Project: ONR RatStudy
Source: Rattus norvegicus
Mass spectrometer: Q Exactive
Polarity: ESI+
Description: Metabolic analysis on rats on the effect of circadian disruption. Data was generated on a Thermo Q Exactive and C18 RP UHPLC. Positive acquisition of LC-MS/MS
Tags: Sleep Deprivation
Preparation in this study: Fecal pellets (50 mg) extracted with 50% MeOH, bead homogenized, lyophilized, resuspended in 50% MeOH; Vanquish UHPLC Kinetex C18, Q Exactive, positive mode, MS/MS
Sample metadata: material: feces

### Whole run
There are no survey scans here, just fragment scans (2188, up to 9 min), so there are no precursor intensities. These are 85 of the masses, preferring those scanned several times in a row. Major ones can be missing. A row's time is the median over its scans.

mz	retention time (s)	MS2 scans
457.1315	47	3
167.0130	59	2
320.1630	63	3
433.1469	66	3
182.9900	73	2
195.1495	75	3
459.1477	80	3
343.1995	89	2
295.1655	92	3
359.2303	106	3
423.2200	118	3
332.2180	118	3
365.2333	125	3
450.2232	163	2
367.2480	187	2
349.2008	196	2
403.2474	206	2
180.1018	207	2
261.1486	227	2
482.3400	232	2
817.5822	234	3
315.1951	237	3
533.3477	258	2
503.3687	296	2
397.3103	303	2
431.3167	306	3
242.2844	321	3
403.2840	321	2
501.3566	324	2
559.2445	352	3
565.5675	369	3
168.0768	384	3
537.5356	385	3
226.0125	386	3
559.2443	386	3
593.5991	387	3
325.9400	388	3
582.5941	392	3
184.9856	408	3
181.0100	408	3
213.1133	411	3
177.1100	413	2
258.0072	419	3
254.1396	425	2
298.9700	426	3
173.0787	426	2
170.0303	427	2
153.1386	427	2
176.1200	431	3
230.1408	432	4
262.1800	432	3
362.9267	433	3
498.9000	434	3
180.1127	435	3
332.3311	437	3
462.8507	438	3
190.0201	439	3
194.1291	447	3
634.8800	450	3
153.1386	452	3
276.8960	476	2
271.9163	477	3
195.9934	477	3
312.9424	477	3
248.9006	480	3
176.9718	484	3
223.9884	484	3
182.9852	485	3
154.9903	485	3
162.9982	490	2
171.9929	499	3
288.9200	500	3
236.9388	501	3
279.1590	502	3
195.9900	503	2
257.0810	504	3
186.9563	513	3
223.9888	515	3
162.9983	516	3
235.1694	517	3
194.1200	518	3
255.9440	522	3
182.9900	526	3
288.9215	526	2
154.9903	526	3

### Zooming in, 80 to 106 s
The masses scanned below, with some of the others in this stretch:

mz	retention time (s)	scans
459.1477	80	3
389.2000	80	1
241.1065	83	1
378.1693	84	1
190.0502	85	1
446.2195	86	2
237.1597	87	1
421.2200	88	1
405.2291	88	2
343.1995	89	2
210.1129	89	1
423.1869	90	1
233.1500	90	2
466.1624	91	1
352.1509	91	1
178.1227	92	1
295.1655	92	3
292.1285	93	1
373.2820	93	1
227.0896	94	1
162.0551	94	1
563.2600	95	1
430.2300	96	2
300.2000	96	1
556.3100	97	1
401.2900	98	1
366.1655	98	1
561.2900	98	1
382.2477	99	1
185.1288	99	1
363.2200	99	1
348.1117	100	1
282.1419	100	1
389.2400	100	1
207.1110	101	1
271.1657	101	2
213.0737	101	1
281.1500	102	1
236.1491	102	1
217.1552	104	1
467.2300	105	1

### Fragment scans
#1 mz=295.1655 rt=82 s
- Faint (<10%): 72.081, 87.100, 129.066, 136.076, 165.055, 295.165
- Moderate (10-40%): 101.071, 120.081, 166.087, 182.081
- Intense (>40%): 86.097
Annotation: Tentatively H-Leu-Tyr-OH, CC(C)CC(N)C(=O)NC(Cc1ccc(O)cc1)C(=O)O or a related isomer (C15H22N2O4, [M+H]+). Likely class: Carboxylic acids and derivatives.
Assigned peaks:
- 72.081 C4H10N+
- 86.097 C5H12N+
- 101.071 C4H9N2O+
- 120.081 C8H10N+
- 129.066 C5H9N2O2+
- 136.076 C8H10NO+
- 165.055 C9H9O3+
- 166.087 C9H12NO2+
- 182.081 C9H12NO3+
- 295.165 precursor

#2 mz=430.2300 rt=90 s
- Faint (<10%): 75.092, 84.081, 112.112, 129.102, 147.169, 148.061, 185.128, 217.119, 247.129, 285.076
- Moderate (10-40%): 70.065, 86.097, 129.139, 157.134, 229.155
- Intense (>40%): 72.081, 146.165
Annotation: Low-mass fragments fit 146.165 C7H20N3+, 129.139 C7H17N2+, 112.112 C7H14N+, 86.097 C5H12N+, 84.081 C5H10N+, 75.092 C3H11N2+, 72.081 C4H10N+, 70.065 C4H8N+. Possible markers: 86.097 (leucine or isoleucine immonium), 70.065 (proline immonium). Tentative formulas, best first: C18H32N5O7+ 0.13. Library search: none.

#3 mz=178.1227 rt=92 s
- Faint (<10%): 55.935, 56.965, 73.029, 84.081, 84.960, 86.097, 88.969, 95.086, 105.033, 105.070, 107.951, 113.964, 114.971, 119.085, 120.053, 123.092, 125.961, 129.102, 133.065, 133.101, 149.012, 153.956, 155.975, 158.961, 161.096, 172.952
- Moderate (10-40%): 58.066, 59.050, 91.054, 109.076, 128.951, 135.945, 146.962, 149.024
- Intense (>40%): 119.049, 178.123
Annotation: [M]+ of C11H16NO; best candidate, uncertain: trimethyl(phenacyl)azanium, C[N+](C)(C)CC(=O)c1ccccc1.

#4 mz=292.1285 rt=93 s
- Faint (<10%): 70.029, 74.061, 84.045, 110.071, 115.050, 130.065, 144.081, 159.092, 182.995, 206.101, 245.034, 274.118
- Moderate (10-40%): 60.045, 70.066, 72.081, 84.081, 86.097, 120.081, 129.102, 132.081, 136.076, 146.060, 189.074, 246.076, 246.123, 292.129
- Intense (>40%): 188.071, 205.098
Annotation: [M+H]+ of C14H17N3O4; probably NC(CO)C(=O)NC(Cc1c[nH]c2ccccc12)C(=O)O or a near isomer. Likely class: Carboxylic acids and derivatives.
Assigned peaks:
- 60.045 C2H6NO+
- 70.029 C3H4NO+
- 70.066 C4H8N+
- 72.081 C4H10N+
- 74.061 C3H8NO+
- 84.045 C4H6NO+
- 84.081 C5H10N+
- 86.097 C5H12N+
- 110.071 C5H8N3+
- 115.050 C4H7N2O2+
- 120.081 C8H10N+
- 129.102 C6H13N2O+
- 130.065 C9H8N+
- 132.081 C9H10N+
- 136.076 C8H10NO+
- 144.081 C10H10N+
- 146.060 C9H8NO+
- 159.092 C10H11N2+
- 188.071 C11H10NO2+
- 205.098 C11H13N2O2+
- 246.076 C13H12NO4+
- 246.123 C13H16N3O2+
- 274.118 C14H16N3O3+
- 292.129 precursor

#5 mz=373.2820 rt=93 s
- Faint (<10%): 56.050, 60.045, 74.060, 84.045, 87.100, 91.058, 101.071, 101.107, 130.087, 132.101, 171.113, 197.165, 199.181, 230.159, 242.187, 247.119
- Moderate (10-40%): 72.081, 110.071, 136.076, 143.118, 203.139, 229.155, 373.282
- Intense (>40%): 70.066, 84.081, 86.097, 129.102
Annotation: Tentatively Lys-Ile-Leu, CCC(C)C(NC(=O)C(N)CCCCN)C(=O)NC(CC(C)C)C(=O)O or a related isomer (C18H36N4O4, [M+H]+). Likely class: Polypeptides.
Assigned peaks:
- 56.050 C3H6N+
- 60.045 C2H6NO+
- 70.066 C4H8N+
- 72.081 C4H10N+
- 74.060 C3H8NO+
- 84.045 C4H6NO+
- 84.081 C5H10N+
- 86.097 C5H12N+
- 101.071 C4H9N2O+
- 101.107 C5H13N2+
- 110.071 C5H8N3+
- 129.102 C6H13N2O+
- 130.087 C6H12NO2+
- 132.101 C6H14NO2+
- 136.076 C8H10NO+
- 143.118 C7H15N2O+
- 171.113 C8H15N2O2+
- 197.165 C11H21N2O+
- 199.181 C11H23N2O+
- 203.139 C9H19N2O3+
- 229.155 C11H21N2O3+
- 242.187 C12H24N3O2+
- 373.282 precursor

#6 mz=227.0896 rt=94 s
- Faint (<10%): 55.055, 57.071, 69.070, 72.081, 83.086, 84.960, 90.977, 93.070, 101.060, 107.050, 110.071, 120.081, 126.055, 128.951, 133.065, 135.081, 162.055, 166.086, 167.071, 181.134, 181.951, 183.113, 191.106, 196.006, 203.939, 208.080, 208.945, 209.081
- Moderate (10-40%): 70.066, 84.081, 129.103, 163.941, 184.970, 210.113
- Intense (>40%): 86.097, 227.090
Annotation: Low-mass fragments fit 120.081 C8H10N+, 93.070 C7H9+, 84.081 C5H10N+, 83.086 C6H11+, 72.081 C4H10N+, 70.066 C4H8N+, 69.070 C5H9+, 57.071 C4H9+, 55.055 C4H7+. Possible markers: 84.081 (lysine or pipecolate immonium), 70.066 (proline immonium). No confident formula. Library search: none.

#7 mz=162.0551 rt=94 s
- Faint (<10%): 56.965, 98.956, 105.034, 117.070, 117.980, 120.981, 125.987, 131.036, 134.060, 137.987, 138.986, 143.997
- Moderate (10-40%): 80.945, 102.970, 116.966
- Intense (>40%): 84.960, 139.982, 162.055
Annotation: Composition C9H8NO2+; not identified further. Possibly formed in the source. Some main peaks are unassigned, so the spectrum may be mixed.

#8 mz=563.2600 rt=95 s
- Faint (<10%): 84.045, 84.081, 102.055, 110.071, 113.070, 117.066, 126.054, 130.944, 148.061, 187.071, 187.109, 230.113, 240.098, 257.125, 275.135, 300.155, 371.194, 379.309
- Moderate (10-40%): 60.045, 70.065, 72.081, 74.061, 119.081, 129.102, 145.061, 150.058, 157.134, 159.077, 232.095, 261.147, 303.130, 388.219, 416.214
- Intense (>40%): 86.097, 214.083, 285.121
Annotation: Low-mass fragments fit 157.134 C8H17N2O+, 145.061 C5H9N2O3+, 119.081 C4H11N2O2+, 117.066 C4H9N2O2+, 102.055 C4H8NO2+, 86.097 C5H12N+, 84.081 C5H10N+, 84.045 C4H6NO+, 74.061 C3H8NO+, 72.081 C4H10N+, 70.065 C4H8N+, 60.045 C2H6NO+. Possible markers: 86.097 (leucine or isoleucine immonium), 70.065 (proline immonium). Tentative formulas, best first: C28H39N2O10+ 0.09. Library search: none.

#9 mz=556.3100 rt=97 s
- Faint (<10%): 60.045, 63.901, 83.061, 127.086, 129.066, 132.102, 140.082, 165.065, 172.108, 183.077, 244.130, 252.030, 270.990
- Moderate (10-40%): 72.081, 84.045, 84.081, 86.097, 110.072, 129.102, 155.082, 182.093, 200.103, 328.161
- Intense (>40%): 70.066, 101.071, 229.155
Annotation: Low-mass fragments fit 132.102 C6H14NO2+, 129.066 C5H9N2O2+, 101.071 C4H9N2O+, 86.097 C5H12N+, 84.081 C5H10N+, 84.045 C4H6NO+, 72.081 C4H10N+, 70.066 C4H8N+, 60.045 C2H6NO+. Possible markers: 86.097 (leucine or isoleucine immonium), 84.081 (lysine or pipecolate immonium), 84.045 (glutamate or glutamine fragment). No confident formula. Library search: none.

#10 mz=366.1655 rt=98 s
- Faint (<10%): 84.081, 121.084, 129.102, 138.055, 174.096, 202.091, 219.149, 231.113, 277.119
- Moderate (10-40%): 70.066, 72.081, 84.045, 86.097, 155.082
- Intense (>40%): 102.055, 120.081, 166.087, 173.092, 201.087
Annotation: Tentatively Glu-Ala-Phe, CC(NC(=O)C(N)CCC(=O)O)C(=O)NC(Cc1ccccc1)C(=O)O or a related isomer (C17H23N3O6, [M+H]+).
Assigned peaks:
- 70.066 C4H8N+
- 72.081 C4H10N+
- 84.045 C4H6NO+
- 84.081 C5H10N+
- 86.097 C5H12N+
- 102.055 C4H8NO2+
- 120.081 C8H10N+
- 129.102 C6H13N2O+
- 138.055 C7H8NO2+
- 155.082 C7H11N2O2+
- 166.087 C9H12NO2+
- 173.092 C7H13N2O3+
- 201.087 C8H13N2O4+
- 219.149 C13H19N2O+
- 231.113 C13H15N2O2+
- 277.119 C14H17N2O4+
Structure candidates for C17H23N3O6 [M+H]+, most likely first:
- Glu-Ala-Phe, CC(NC(=O)C(N)CCC(=O)O)C(=O)NC(Cc1ccccc1)C(=O)O, p=0.42
- something else, p=0.58

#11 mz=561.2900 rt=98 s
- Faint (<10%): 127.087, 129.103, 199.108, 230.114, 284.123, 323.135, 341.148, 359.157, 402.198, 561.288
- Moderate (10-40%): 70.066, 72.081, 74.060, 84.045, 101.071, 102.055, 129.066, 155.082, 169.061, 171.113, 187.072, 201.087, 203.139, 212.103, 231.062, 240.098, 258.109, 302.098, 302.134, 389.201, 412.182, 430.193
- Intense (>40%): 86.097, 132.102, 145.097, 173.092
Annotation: Tentative composition C23H41N6O10+.
Assigned peaks:
- 70.066 C4H8N+
- 72.081 C4H10N+
- 74.060 C3H8NO+
- 84.045 C4H6NO+
- 86.097 C5H12N+
- 101.071 C4H9N2O+
- 102.055 C4H8NO2+
- 127.087 C6H11N2O+
- 129.066 C5H9N2O2+
- 129.103 C6H13N2O+
- 132.102 C6H14NO2+
- 145.097 C6H13N2O2+
- 155.082 C7H11N2O2+
- 169.061 C7H9N2O3+
- 171.113 C8H15N2O2+
- 173.092 C7H13N2O3+
- 187.072 C7H11N2O4+
- 199.108 C9H15N2O3+
- 201.087 C8H13N2O4+
- 203.139 C9H19N2O3+
- 212.103 C9H14N3O3+
- 230.114 C9H16N3O4+
- 240.098 C10H14N3O4+
- 258.109 C10H16N3O5+
- 302.134 C12H20N3O6+
- 359.157 C14H23N4O7+
- 402.198 C16H28N5O7+
- 412.182 C17H26N5O7+
- 430.193 C17H28N5O8+
- 561.288 precursor

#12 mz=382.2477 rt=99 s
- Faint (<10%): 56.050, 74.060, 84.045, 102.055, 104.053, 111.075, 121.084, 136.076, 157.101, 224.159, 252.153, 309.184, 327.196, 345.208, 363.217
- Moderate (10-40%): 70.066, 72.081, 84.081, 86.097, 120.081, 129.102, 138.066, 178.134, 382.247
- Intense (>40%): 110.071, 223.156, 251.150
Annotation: Tentatively CCC(C)C(NC(=O)C(Cc1cnc[nH]1)NC(=O)C(N)CC(C)C)C(=O)O or a related isomer (C18H31N5O4, [M+H]+).
Assigned peaks:
- 56.050 C3H6N+
- 70.066 C4H8N+
- 72.081 C4H10N+
- 74.060 C3H8NO+
- 84.045 C4H6NO+
- 84.081 C5H10N+
- 86.097 C5H12N+
- 102.055 C4H8NO2+
- 110.071 C5H8N3+
- 120.081 C8H10N+
- 129.102 C6H13N2O+
- 136.076 C8H10NO+
- 138.066 C6H8N3O+
- 157.101 C12H13+
- 178.134 C10H16N3+
- 223.156 C11H19N4O+
- 251.150 C12H19N4O2+
- 382.247 precursor

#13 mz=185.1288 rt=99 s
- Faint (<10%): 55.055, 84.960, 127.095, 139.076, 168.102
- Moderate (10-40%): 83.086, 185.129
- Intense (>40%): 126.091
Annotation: C9H17N2O2+; most likely C9H16N2O2 as [M+H]+. No structure assigned.
Assigned peaks:
- 55.055 C4H7+
- 83.086 C6H11+
- 126.091 C7H12NO+
- 139.076 C8H11O2+
- 168.102 C9H14NO2+
- 185.129 precursor

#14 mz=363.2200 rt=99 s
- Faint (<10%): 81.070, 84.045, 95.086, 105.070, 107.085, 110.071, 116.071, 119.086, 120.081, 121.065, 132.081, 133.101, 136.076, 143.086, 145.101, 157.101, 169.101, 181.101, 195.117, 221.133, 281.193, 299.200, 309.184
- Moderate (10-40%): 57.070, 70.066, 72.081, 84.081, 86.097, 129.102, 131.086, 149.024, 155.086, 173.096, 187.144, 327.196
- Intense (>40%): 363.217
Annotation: Low-mass fragments fit 169.101 C13H13+, 157.101 C12H13+, 155.086 C12H11+, 145.101 C11H13+, 143.086 C11H11+, 136.076 C8H10NO+, 133.101 C10H13+, 132.081 C9H10N+, 131.086 C10H11+, 120.081 C8H10N+, 119.086 C9H11+, 116.071 C5H10NO2+, 107.085 C8H11+, 105.070 C8H9+, 95.086 C7H11+, 86.097 C5H12N+, 84.081 C5H10N+, 84.045 C4H6NO+, 81.070 C6H9+, 72.081 C4H10N+, 70.066 C4H8N+, 57.070 C4H9+. Possible markers: 136.076 (tyrosine immonium), 120.081 (phenylalanine immonium), 86.097 (leucine or isoleucine immonium). No confident formula. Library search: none.

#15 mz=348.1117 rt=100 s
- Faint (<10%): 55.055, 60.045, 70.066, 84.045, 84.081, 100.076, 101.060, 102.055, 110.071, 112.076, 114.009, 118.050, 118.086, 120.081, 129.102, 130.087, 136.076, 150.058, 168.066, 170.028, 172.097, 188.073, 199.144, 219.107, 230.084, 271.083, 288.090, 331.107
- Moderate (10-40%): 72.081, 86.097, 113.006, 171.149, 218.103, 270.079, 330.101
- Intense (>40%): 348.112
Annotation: Losses from the precursor: H2O to 330.101, C2H4O2 to 288.090. Low-mass fragments fit 172.097 C8H14NO3+, 168.066 C8H10NO3+, 130.087 C6H12NO2+, 120.081 C8H10N+, 118.086 C5H12NO2+, 118.050 C4H8NO3+, 110.071 C5H8N3+, 102.055 C4H8NO2+, 101.060 C5H9O2+, 86.097 C5H12N+, 84.081 C5H10N+, 84.045 C4H6NO+, 72.081 C4H10N+, 70.066 C4H8N+, 60.045 C2H6NO+, 55.055 C4H7+. Possible markers: 86.097 (leucine or isoleucine immonium), 84.081 (lysine or pipecolate immonium), 70.066 (proline immonium). Tentative formulas, best first: C14H22NO7S+ 0.49. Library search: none.

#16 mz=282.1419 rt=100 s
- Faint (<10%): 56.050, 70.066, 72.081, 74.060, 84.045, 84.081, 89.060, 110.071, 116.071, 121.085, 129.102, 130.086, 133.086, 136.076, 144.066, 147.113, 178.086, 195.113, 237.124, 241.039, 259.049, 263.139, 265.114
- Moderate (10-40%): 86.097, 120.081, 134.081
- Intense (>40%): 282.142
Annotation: C11H21N3NaO4+; most likely C11H21N3O4 as [M+Na]+. No structure assigned. This ion alone may not settle the call.
Assigned peaks:
- 56.050 C3H6N+
- 70.066 C4H8N+
- 72.081 C4H10N+
- 74.060 C3H8NO+
- 84.045 C4H6NO+
- 84.081 C5H10N+
- 86.097 C5H12N+
- 89.060 C4H9O2+
- 110.071 C5H8N3+
- 116.071 C5H10NO2+
- 120.081 C8H10N+
- 129.102 C6H13N2O+
- 130.086 C6H12NO2+
- 133.086 C6H13O3+
- 134.081 C5H12NO3+
- 136.076 C8H10NO+
- 144.066 C6H10NO3+
- 147.113 C6H15N2O2+
- 178.086 C10H12NO2+
- 195.113 C10H15N2O2+
- 282.142 precursor

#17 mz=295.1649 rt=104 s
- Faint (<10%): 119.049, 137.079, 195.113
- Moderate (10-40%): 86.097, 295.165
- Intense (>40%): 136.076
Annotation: [M+H]+ of C15H22N2O4; probably Ile-Tyr, CCC(C)C(N)C(=O)NC(Cc1ccc(O)cc1)C(=O)O or a near isomer.
Assigned peaks:
- 86.097 C5H12N+
- 119.049 C8H7O+
- 136.076 C8H10NO+
- 195.113 C10H15N2O2+
- 295.165 precursor

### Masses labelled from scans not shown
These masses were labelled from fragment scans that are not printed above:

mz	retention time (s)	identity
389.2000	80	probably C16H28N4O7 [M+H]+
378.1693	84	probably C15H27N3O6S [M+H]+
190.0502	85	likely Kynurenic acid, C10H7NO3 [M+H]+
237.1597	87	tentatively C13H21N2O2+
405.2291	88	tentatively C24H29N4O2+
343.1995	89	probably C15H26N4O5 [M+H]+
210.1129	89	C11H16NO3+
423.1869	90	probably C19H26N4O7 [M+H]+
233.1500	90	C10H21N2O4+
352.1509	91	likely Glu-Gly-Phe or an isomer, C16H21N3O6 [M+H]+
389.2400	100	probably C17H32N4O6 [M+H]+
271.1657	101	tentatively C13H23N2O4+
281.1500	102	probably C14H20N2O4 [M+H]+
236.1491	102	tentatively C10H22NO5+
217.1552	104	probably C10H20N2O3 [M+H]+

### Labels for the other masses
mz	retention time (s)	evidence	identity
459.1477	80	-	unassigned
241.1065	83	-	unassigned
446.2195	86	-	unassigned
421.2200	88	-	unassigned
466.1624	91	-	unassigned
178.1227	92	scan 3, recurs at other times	tentatively trimethyl(phenacyl)azanium, C11H16NO [M]+ (perhaps background, or a peak's tail)
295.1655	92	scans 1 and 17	likely Ile-Tyr or an isomer, C15H22N2O4 [M+H]+
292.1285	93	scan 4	likely NC(CO)C(=O)NC(Cc1c[nH]c2ccccc12)C(=O)O or an isomer, C14H17N3O4 [M+H]+
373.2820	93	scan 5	tentatively Lys-Ile-Leu or an isomer, C18H36N4O4 [M+H]+
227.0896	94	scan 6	unassigned
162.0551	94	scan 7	probably C9H8NO2+ (the spectrum may be mixed)
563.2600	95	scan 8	unassigned
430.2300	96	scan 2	unassigned
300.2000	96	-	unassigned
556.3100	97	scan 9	unassigned
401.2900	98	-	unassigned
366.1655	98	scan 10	tentatively Glu-Ala-Phe or an isomer, C17H23N3O6 [M+H]+
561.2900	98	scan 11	tentatively C23H41N6O10+
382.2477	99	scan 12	tentatively CCC(C)C(NC(=O)C(Cc1cnc[nH]1)NC(=O)C(N)CC(C)C)C(=O)O or an isomer, C18H31N5O4 [M+H]+
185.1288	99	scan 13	probably C9H16N2O2 [M+H]+
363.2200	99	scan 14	unassigned
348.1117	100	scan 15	unassigned
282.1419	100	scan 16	probably C11H21N3O4 [M+Na]+
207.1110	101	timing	probably [M+Na]+ of the molecule that gives 185.1288 (C9H16N2O2)
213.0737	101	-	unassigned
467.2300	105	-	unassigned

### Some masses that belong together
- At 99 s, 2 masses probably come from one molecule, C9H16N2O2: 185.1288 [M+H]+ and 207.1110 [M+Na]+.